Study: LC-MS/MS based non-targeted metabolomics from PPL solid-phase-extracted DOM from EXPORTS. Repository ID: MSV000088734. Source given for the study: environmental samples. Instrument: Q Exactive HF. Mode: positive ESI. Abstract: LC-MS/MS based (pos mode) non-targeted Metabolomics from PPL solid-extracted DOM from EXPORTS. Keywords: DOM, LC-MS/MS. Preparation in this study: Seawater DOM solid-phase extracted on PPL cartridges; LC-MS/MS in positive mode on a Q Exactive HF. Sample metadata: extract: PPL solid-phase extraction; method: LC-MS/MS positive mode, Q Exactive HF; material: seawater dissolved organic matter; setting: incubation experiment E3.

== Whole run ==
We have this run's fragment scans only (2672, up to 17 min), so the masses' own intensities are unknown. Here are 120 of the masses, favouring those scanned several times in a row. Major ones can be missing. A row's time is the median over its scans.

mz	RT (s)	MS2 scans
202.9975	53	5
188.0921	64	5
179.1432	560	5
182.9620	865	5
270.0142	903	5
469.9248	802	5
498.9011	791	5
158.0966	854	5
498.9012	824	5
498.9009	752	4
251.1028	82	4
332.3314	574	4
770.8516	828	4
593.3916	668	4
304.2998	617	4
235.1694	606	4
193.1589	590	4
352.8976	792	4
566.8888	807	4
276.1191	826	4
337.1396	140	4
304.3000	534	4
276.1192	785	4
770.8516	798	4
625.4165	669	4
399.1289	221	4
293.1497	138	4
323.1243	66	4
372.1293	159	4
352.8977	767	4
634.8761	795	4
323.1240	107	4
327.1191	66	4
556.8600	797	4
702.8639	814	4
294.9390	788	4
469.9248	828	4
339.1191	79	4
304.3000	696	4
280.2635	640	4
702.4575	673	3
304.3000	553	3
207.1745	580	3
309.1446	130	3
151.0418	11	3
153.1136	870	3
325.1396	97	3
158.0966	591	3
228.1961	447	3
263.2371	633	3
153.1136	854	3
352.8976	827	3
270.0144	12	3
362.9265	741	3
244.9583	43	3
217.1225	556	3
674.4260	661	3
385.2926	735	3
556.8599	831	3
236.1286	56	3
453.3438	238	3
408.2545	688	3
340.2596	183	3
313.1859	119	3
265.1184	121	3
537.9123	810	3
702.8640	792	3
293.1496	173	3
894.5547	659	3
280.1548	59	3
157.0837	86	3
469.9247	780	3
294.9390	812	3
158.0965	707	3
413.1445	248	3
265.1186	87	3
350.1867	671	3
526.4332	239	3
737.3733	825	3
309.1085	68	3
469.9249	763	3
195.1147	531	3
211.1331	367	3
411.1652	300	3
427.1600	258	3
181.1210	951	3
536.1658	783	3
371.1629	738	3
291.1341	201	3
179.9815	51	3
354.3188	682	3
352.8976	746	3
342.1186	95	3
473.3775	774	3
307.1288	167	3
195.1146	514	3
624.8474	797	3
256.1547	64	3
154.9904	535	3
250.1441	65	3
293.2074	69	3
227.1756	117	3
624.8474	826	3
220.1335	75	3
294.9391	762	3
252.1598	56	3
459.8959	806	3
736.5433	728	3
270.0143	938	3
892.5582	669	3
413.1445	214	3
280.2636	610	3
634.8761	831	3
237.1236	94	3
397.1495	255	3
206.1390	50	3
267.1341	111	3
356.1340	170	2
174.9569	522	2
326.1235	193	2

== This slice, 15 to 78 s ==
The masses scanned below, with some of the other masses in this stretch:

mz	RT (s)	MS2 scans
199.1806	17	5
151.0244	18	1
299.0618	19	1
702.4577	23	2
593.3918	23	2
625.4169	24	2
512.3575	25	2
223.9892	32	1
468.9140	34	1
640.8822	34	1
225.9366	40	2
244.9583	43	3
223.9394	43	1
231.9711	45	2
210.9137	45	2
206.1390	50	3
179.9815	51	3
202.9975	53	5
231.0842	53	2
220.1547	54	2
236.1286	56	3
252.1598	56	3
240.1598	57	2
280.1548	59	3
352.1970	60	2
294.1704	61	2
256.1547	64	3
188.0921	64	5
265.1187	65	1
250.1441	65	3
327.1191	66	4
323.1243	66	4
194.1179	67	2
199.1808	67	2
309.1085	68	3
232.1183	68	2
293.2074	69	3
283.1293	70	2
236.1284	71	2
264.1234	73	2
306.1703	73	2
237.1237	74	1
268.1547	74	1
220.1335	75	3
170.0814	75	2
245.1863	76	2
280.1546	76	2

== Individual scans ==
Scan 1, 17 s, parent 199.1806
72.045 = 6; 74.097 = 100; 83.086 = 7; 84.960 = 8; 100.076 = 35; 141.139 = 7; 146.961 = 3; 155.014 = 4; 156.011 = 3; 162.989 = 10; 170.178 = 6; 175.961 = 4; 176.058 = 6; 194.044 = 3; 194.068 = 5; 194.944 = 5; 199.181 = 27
C11H23N2O+; most likely C11H22N2O as [M+H]+. No structure assigned. A better scan would help confirm this. Confidence 0.79.
Chance of each structure for C11H22N2O [M+H]+: 3-cyclohexyl-1,1-diethylurea, CCN(CC)C(=O)NC1CCCCC1: 0.32 | none of these: 0.68
Annotated peaks: 72.045 = C3H6NO+ | 74.097 = C4H12N+ | 83.086 = C6H11+ | 100.076 = C5H10NO+ loss of C6H13N | 141.139 = C8H17N2+ loss of C3H6O | 199.181 = C11H23N2O+ precursor

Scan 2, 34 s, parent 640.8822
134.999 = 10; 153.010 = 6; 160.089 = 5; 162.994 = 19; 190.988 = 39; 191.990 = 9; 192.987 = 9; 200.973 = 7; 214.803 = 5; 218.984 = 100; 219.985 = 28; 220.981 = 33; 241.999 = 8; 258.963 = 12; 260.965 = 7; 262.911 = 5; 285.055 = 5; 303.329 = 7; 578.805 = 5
Likely inorganic or metal-containing ion. Confidence 0.80.

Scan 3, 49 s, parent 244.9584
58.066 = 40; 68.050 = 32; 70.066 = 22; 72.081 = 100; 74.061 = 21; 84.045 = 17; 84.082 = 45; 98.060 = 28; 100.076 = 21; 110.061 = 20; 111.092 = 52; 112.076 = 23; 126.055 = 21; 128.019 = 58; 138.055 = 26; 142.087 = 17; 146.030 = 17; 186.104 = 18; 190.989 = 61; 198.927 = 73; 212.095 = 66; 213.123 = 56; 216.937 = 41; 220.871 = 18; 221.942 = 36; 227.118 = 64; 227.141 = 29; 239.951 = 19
Likely inorganic or metal-containing ion. A better scan would help confirm this. Confidence 0.78.

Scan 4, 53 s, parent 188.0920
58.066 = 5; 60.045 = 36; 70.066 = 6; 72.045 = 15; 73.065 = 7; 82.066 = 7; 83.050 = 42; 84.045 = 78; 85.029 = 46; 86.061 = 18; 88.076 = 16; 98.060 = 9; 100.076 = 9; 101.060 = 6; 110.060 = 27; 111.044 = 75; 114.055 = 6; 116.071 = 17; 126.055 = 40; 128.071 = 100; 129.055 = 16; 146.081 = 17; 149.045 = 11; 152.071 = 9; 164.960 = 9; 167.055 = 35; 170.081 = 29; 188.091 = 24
The ion is C8H14NO4+. Confidence 1.00.
Annotated peaks: 58.066 = C3H8N+ | 60.045 = C2H6NO+ | 70.066 = C4H8N+ | 72.045 = C3H6NO+ | 73.065 = C4H9O+ | 82.066 = C5H8N+ | 83.050 = C5H7O+ | 84.045 = C4H6NO+ | 85.029 = C4H5O2+ | 86.061 = C4H8NO+ | 88.076 = C4H10NO+ | 98.060 = C5H8NO+ loss of C3H6O3 | 100.076 = C5H10NO+ loss of C3H4O3 | 101.060 = C5H9O2+ loss of C3H5NO2 | 110.060 = C6H8NO+ loss of C2H6O3 | 111.044 = C6H7O2+ loss of C2H7NO2 | 114.055 = C5H8NO2+ loss of C3H6O2 | 116.071 = C5H10NO2+ loss of C3H4O2 | 126.055 = C6H8NO2+ loss of C2H6O2 | 128.071 = C6H10NO2+ loss of C2H4O2 | 129.055 = C6H9O3+ loss of C2H5NO | 146.081 = C6H12NO3+ loss of C2H2O | 152.071 = C8H10NO2+ loss of 2 H2O | 170.081 = C8H12NO3+ loss of H2O | 188.091 = C8H14NO4+ precursor

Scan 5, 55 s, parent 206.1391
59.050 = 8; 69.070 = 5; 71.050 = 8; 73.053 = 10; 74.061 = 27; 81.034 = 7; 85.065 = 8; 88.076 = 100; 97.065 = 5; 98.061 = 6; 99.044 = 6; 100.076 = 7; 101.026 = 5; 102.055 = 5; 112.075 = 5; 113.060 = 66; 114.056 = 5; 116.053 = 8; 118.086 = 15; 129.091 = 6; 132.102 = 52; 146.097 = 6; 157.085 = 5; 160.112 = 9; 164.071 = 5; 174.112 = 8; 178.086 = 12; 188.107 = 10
The ion is C9H20NO4+. Confidence 0.99.
Annotated peaks: 59.050 = C3H7O+ | 69.070 = C5H9+ | 71.050 = C4H7O+ | 74.061 = C3H8NO+ | 81.034 = C5H5O+ | 85.065 = C5H9O+ | 88.076 = C4H10NO+ | 97.065 = C6H9O+ | 98.061 = C5H8NO+ | 99.044 = C5H7O2+ | 100.076 = C5H10NO+ | 102.055 = C4H8NO2+ | 112.075 = C6H10NO+ | 113.060 = C6H9O2+ | 118.086 = C5H12NO2+ loss of C4H8O2 | 129.091 = C7H13O2+ loss of C2H7NO2 | 132.102 = C6H14NO2+ loss of C3H6O2 | 174.112 = C8H16NO3+ loss of CH4O

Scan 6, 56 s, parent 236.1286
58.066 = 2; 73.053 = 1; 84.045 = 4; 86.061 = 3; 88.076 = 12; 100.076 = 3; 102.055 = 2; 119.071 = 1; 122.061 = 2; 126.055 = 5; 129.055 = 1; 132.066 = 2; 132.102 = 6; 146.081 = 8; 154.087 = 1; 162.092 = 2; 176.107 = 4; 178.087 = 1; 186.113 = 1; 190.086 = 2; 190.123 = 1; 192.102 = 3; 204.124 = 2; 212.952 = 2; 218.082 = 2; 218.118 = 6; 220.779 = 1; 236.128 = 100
The ion is C13H18NO3+. Confidence 0.95.
Annotated peaks: 58.066 = C3H8N+ | 84.045 = C4H6NO+ | 86.061 = C4H8NO+ | 88.076 = C4H10NO+ | 100.076 = C5H10NO+ | 102.055 = C4H8NO2+ | 119.071 = C5H11O3+ | 122.061 = C7H8NO+ | 126.055 = C6H8NO2+ | 129.055 = C6H9O3+ | 132.066 = C5H10NO3+ | 132.102 = C6H14NO2+ | 146.081 = C6H12NO3+ loss of C7H6 | 154.087 = C8H12NO2+ loss of C5H6O | 162.092 = C10H12NO+ loss of C3H6O2 | 176.107 = C11H14NO+ loss of C2H4O2 | 178.087 = C10H12NO2+ loss of C3H6O | 186.113 = C9H16NO3+ loss of C4H2 | 190.086 = C11H12NO2+ loss of C2H6O | 190.123 = C12H16NO+ loss of CH2O2 | 192.102 = C11H14NO2+ loss of C2H4O | 218.118 = C13H16NO2+ loss of H2O | 236.128 = C13H18NO3+ precursor

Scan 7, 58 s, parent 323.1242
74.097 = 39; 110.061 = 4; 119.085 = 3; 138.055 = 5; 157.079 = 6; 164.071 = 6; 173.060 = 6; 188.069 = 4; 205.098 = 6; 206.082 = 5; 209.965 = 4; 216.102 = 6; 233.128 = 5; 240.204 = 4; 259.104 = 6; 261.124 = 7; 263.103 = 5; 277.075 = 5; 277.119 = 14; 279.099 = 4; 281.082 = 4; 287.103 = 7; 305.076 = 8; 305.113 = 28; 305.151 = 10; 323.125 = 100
The ion is C15H19N2O6+. Confidence 0.96.
Annotated peaks: 74.097 = C4H12N+ | 110.061 = C6H8NO+ | 119.085 = C9H11+ | 138.055 = C7H8NO2+ | 164.071 = C9H10NO2+ | 173.060 = C11H9O2+ | 205.098 = C11H13N2O2+ | 206.082 = C11H12NO3+ | 216.102 = C13H14NO2+ | 233.128 = C13H17N2O2+ loss of C2H2O4 | 261.124 = C14H17N2O3+ loss of CH2O3 | 263.103 = C13H15N2O4+ loss of C2H4O2 | 277.119 = C14H17N2O4+ loss of CH2O2 | 279.099 = C13H15N2O5+ loss of C2H4O | 305.113 = C15H17N2O5+ loss of H2O | 323.125 = C15H19N2O6+ precursor

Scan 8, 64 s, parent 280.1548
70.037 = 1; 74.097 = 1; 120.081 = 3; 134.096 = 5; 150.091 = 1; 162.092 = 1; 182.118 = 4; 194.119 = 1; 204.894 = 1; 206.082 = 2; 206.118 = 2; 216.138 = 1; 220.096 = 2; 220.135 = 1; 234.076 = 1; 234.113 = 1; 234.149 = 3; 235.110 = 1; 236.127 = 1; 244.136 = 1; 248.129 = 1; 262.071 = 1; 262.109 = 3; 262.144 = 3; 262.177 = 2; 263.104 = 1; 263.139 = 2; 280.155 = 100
The ion is C15H22NO4+. Confidence 0.98.
Annotated peaks: 74.097 = C4H12N+ | 120.081 = C8H10N+ | 134.096 = C9H12N+ | 150.091 = C9H12NO+ | 162.092 = C10H12NO+ | 182.118 = C10H16NO2+ loss of C5H6O2 | 194.119 = C11H16NO2+ loss of C4H6O2 | 206.082 = C11H12NO3+ loss of C4H10O | 206.118 = C12H16NO2+ loss of C3H6O2 | 220.135 = C13H18NO2+ loss of C2H4O2 | 234.113 = C13H16NO3+ loss of C2H6O | 234.149 = C14H20NO2+ loss of CH2O2 | 248.129 = C14H18NO3+ loss of CH4O | 262.144 = C15H20NO3+ loss of H2O | 280.155 = C15H22NO4+ precursor

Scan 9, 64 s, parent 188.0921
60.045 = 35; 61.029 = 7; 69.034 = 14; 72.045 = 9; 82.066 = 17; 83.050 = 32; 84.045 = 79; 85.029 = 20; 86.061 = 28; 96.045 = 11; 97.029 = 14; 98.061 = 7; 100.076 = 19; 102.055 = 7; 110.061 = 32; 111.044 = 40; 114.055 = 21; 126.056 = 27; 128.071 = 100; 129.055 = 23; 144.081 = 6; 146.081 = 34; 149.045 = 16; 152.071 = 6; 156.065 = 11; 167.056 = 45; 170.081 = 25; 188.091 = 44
The ion is C8H14NO4+. Confidence 1.00.
Annotated peaks: 60.045 = C2H6NO+ | 61.029 = C2H5O2+ | 69.034 = C4H5O+ | 72.045 = C3H6NO+ | 82.066 = C5H8N+ | 83.050 = C5H7O+ | 84.045 = C4H6NO+ | 85.029 = C4H5O2+ | 86.061 = C4H8NO+ | 96.045 = C5H6NO+ loss of C3H8O3 | 97.029 = C5H5O2+ loss of C3H9NO2 | 98.061 = C5H8NO+ loss of C3H6O3 | 100.076 = C5H10NO+ loss of C3H4O3 | 102.055 = C4H8NO2+ loss of C4H6O2 | 110.061 = C6H8NO+ loss of C2H6O3 | 111.044 = C6H7O2+ loss of C2H7NO2 | 114.055 = C5H8NO2+ loss of C3H6O2 | 126.056 = C6H8NO2+ loss of C2H6O2 | 128.071 = C6H10NO2+ loss of C2H4O2 | 129.055 = C6H9O3+ loss of C2H5NO | 146.081 = C6H12NO3+ loss of C2H2O | 152.071 = C8H10NO2+ loss of 2 H2O | 156.065 = C7H10NO3+ loss of CH4O | 170.081 = C8H12NO3+ loss of H2O | 188.091 = C8H14NO4+ precursor

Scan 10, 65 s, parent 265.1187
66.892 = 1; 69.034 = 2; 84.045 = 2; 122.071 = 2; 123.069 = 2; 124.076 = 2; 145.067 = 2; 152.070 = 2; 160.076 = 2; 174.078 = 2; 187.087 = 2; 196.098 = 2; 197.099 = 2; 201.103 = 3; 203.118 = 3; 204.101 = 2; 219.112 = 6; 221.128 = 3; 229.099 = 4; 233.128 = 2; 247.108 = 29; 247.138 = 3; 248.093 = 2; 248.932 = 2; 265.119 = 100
The ion is C13H17N2O4+. Confidence 1.00.
Annotated peaks: 69.034 = C4H5O+ | 84.045 = C4H6NO+ | 124.076 = C7H10NO+ | 160.076 = C10H10NO+ | 187.087 = C11H11N2O+ loss of C2H6O3 | 196.098 = C10H14NO3+ loss of C3H3NO | 201.103 = C12H13N2O+ loss of CH2O2 + H2O | 203.118 = C12H15N2O+ loss of CH2O3 | 247.108 = C13H15N2O3+ loss of H2O | 248.093 = C13H14NO4+ loss of NH3 | 265.119 = C13H17N2O4+ precursor

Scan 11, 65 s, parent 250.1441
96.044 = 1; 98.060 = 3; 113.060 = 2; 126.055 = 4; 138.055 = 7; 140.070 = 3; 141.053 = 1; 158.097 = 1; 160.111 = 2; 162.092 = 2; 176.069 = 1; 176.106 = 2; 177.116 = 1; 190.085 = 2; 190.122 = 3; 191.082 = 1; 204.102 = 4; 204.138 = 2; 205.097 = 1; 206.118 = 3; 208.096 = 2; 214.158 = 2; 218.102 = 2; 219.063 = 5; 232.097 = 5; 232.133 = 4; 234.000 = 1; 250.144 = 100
The ion is C14H20NO3+. Confidence 0.95.
Annotated peaks: 96.044 = C5H6NO+ | 98.060 = C5H8NO+ | 113.060 = C6H9O2+ | 126.055 = C6H8NO2+ | 138.055 = C7H8NO2+ | 140.070 = C7H10NO2+ | 158.097 = C11H12N+ loss of C3H8O3 | 162.092 = C10H12NO+ loss of C4H8O2 | 204.102 = C12H14NO2+ loss of C2H6O | 204.138 = C13H18NO+ loss of CH2O2 | 206.118 = C12H16NO2+ loss of C2H4O | 232.133 = C14H18NO2+ loss of H2O | 250.144 = C14H20NO3+ precursor

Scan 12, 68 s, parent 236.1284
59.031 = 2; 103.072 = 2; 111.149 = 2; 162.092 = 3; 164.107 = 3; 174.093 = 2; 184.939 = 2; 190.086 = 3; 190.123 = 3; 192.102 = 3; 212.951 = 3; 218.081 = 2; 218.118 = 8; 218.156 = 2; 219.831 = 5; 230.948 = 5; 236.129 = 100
The ion is C13H18NO3+. Confidence 0.98.
Annotated peaks: 162.092 = C10H12NO+ loss of C3H6O2 | 164.107 = C10H14NO+ loss of C3H4O2 | 174.093 = C11H12NO+ loss of C2H6O2 | 190.086 = C11H12NO2+ loss of C2H6O | 190.123 = C12H16NO+ loss of CH2O2 | 192.102 = C11H14NO2+ loss of C2H4O | 218.118 = C13H16NO2+ loss of H2O | 236.129 = C13H18NO3+ precursor

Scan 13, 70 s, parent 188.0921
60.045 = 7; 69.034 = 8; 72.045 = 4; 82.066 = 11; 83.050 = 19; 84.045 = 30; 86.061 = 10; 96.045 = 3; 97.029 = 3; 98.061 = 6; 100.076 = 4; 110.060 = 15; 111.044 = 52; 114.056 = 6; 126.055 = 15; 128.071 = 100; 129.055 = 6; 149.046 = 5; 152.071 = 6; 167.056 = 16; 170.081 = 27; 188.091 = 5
The ion is C8H14NO4+. Confidence 1.00. Likely class: Organooxygen compounds. May be an in-source fragment.
Annotated peaks: 60.045 = C2H6NO+ | 69.034 = C4H5O+ | 82.066 = C5H8N+ | 83.050 = C5H7O+ | 84.045 = C4H6NO+ | 86.061 = C4H8NO+ | 98.061 = C5H8NO+ loss of C3H6O3 | 110.060 = C6H8NO+ loss of C2H6O3 | 111.044 = C6H7O2+ loss of C2H7NO2 | 114.056 = C5H8NO2+ loss of C3H6O2 | 126.055 = C6H8NO2+ loss of C2H6O2 | 128.071 = C6H10NO2+ loss of C2H4O2 | 129.055 = C6H9O3+ loss of C2H5NO | 152.071 = C8H10NO2+ loss of 2 H2O | 170.081 = C8H12NO3+ loss of H2O | 188.091 = C8H14NO4+ precursor

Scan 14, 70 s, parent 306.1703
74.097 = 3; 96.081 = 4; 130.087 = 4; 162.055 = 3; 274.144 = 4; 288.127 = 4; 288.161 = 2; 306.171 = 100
Tentative composition C17H24NO4+. Confidence 0.57.
Annotated peaks: 74.097 = C4H12N+ | 96.081 = C6H10N+ | 130.087 = C6H12NO2+ | 162.055 = C9H8NO2+ | 274.144 = C16H20NO3+ loss of CH4O | 288.161 = C17H22NO3+ loss of H2O | 306.171 = C17H24NO4+ precursor

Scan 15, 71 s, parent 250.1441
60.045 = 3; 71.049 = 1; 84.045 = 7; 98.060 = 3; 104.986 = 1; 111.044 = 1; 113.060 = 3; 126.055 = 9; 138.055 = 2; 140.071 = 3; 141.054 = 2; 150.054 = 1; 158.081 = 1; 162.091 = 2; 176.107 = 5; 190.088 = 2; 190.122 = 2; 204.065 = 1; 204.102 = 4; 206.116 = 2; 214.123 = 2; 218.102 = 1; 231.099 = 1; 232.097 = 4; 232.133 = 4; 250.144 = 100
The ion is C14H20NO3+. Confidence 0.97.
Annotated peaks: 60.045 = C2H6NO+ | 71.049 = C4H7O+ | 84.045 = C4H6NO+ | 98.060 = C5H8NO+ | 111.044 = C6H7O2+ | 113.060 = C6H9O2+ | 126.055 = C6H8NO2+ | 138.055 = C7H8NO2+ | 140.071 = C7H10NO2+ | 141.054 = C7H9O3+ | 158.081 = C7H12NO3+ loss of C7H8 | 162.091 = C10H12NO+ loss of C4H8O2 | 176.107 = C11H14NO+ loss of C3H6O2 | 190.088 = C11H12NO2+ loss of C3H8O | 204.102 = C12H14NO2+ loss of C2H6O | 214.123 = C14H16NO+ loss of 2 H2O | 250.144 = C14H20NO3+ precursor

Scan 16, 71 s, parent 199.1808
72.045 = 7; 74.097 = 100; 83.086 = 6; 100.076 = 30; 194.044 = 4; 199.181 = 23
C11H23N2O+; most likely C11H22N2O as [M+H]+. No structure assigned. Confidence 0.95.
Chance of each structure for C11H22N2O [M+H]+: 3-cyclohexyl-1,1-diethylurea, CCN(CC)C(=O)NC1CCCCC1: 0.20 | none of these: 0.80
Annotated peaks: 72.045 = C3H6NO+ | 74.097 = C4H12N+ | 83.086 = C6H11+ | 100.076 = C5H10NO+ loss of C6H13N | 199.181 = C11H23N2O+ precursor

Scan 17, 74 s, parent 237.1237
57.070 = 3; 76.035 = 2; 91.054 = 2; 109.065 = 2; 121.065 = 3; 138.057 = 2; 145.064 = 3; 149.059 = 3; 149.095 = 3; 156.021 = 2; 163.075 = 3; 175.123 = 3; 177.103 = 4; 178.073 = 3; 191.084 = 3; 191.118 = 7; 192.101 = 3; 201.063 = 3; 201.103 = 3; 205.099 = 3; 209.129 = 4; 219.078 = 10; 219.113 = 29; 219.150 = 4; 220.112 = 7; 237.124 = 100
The ion is C12H17N2O3+. Confidence 0.97.
Annotated peaks: 57.070 = C4H9+ | 91.054 = C7H7+ | 109.065 = C7H9O+ | 121.065 = C8H9O+ | 175.123 = C11H15N2+ loss of CH2O3 | 177.103 = C10H13N2O+ loss of C2H4O2 | 191.118 = C11H15N2O+ loss of CH2O2 | 201.103 = C12H13N2O+ loss of 2 H2O | 205.099 = C11H13N2O2+ loss of CH4O | 209.129 = C11H17N2O2+ loss of CO | 219.113 = C12H15N2O2+ loss of H2O | 237.124 = C12H17N2O3+ precursor

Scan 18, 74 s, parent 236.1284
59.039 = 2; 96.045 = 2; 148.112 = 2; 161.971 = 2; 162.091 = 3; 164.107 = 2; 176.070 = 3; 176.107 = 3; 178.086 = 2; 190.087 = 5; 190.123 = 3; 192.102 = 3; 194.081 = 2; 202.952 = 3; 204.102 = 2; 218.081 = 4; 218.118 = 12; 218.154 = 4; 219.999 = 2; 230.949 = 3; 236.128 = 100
The ion is C13H18NO3+. Confidence 1.00.
Annotated peaks: 96.045 = C5H6NO+ | 148.112 = C10H14N+ loss of C3H4O3 | 162.091 = C10H12NO+ loss of C3H6O2 | 164.107 = C10H14NO+ loss of C3H4O2 | 176.070 = C10H10NO2+ loss of C3H8O | 176.107 = C11H14NO+ loss of C2H4O2 | 190.087 = C11H12NO2+ loss of C2H6O | 190.123 = C12H16NO+ loss of CH2O2 | 192.102 = C11H14NO2+ loss of C2H4O | 204.102 = C12H14NO2+ loss of CH4O | 218.118 = C13H16NO2+ loss of H2O | 236.128 = C13H18NO3+ precursor

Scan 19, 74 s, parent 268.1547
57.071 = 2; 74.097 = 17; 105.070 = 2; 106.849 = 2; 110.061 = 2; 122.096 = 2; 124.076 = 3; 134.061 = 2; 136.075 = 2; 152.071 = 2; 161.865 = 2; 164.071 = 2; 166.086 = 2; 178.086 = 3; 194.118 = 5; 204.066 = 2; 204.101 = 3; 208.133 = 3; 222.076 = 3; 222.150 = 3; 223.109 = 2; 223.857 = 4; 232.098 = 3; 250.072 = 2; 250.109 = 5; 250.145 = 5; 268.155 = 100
The ion is C14H22NO4+. Confidence 0.95.
Chance of each structure for C14H21NO4 [M+H]+: Aspersitin, CCC(C)C(=O)C1=C(N)C(C)(O)C(=O)C(C)=C1OC: 0.18 | none of these: 0.82
Annotated peaks: 57.071 = C4H9+ | 74.097 = C4H12N+ | 105.070 = C8H9+ | 110.061 = C6H8NO+ | 122.096 = C8H12N+ | 124.076 = C7H10NO+ | 134.061 = C8H8NO+ | 136.075 = C8H10NO+ | 152.071 = C8H10NO2+ | 164.071 = C9H10NO2+ | 194.118 = C11H16NO2+ loss of C3H6O2 | 208.133 = C12H18NO2+ loss of C2H4O2 | 222.150 = C13H20NO2+ loss of CH2O2 | 250.145 = C14H20NO3+ loss of H2O | 268.155 = C14H22NO4+ precursor

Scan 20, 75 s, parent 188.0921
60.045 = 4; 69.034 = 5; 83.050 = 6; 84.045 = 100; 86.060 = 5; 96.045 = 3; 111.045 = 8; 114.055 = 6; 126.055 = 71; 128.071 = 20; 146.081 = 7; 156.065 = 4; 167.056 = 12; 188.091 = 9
The ion is C8H14NO4+. Confidence 1.00. Likely class: Organooxygen compounds.
Annotated peaks: 60.045 = C2H6NO+ | 69.034 = C4H5O+ | 83.050 = C5H7O+ | 84.045 = C4H6NO+ | 86.060 = C4H8NO+ | 111.045 = C6H7O2+ loss of C2H7NO2 | 114.055 = C5H8NO2+ loss of C3H6O2 | 126.055 = C6H8NO2+ loss of C2H6O2 | 128.071 = C6H10NO2+ loss of C2H4O2 | 146.081 = C6H12NO3+ loss of C2H2O | 188.091 = C8H14NO4+ precursor

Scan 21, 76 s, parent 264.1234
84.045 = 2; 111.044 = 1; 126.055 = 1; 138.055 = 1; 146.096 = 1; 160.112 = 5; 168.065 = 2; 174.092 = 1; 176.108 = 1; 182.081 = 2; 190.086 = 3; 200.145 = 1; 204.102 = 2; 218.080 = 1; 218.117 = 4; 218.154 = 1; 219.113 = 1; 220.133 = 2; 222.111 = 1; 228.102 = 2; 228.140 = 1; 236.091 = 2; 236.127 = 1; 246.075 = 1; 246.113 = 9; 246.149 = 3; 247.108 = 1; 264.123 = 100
The ion is C14H18NO4+. Confidence 1.00.
Annotated peaks: 84.045 = C4H6NO+ | 111.044 = C6H7O2+ | 126.055 = C6H8NO2+ | 138.055 = C7H8NO2+ | 160.112 = C11H14N+ | 168.065 = C8H10NO3+ loss of C6H8O | 174.092 = C11H12NO+ loss of C3H6O3 | 176.108 = C11H14NO+ loss of C3H4O3 | 190.086 = C11H12NO2+ loss of C3H6O2 | 204.102 = C12H14NO2+ loss of C2H4O2 | 218.117 = C13H16NO2+ loss of CH2O2 | 228.102 = C14H14NO2+ loss of 2 H2O | 246.113 = C14H16NO3+ loss of H2O | 264.123 = C14H18NO4+ precursor

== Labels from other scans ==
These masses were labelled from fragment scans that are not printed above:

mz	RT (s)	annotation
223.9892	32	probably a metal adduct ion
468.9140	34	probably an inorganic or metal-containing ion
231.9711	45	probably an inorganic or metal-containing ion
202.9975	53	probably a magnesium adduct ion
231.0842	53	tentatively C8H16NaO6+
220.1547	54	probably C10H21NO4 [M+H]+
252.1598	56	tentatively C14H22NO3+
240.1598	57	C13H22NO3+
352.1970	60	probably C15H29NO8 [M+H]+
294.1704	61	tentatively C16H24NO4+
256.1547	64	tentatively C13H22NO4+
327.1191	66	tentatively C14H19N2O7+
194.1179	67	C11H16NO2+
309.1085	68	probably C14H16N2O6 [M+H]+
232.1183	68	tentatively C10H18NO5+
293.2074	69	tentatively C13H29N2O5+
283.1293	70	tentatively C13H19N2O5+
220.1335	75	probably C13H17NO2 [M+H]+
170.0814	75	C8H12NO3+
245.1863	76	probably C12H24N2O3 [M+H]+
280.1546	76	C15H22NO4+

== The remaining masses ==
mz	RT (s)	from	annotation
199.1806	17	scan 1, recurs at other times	probably C11H22N2O [M+H]+ (perhaps background, or a peak's tail)
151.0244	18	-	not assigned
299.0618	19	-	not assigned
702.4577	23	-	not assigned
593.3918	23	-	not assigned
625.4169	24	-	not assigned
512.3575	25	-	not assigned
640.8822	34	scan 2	probably an inorganic or metal-containing ion
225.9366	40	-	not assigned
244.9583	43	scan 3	probably an inorganic or metal-containing ion
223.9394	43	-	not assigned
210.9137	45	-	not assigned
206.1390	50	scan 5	C9H20NO4+
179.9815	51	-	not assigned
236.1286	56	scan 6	C13H18NO3+
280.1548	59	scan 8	C15H22NO4+
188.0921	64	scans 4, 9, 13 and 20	C8H14NO4+
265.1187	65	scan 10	C13H17N2O4+
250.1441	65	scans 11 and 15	C14H20NO3+
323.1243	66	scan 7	C15H19N2O6+
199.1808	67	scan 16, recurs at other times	probably C11H22N2O [M+H]+ (perhaps background, or a peak's tail)
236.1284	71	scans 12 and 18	C13H18NO3+
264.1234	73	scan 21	C14H18NO4+
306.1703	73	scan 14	tentatively C17H24NO4+
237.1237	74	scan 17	C12H17N2O3+
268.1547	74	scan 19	C14H22NO4+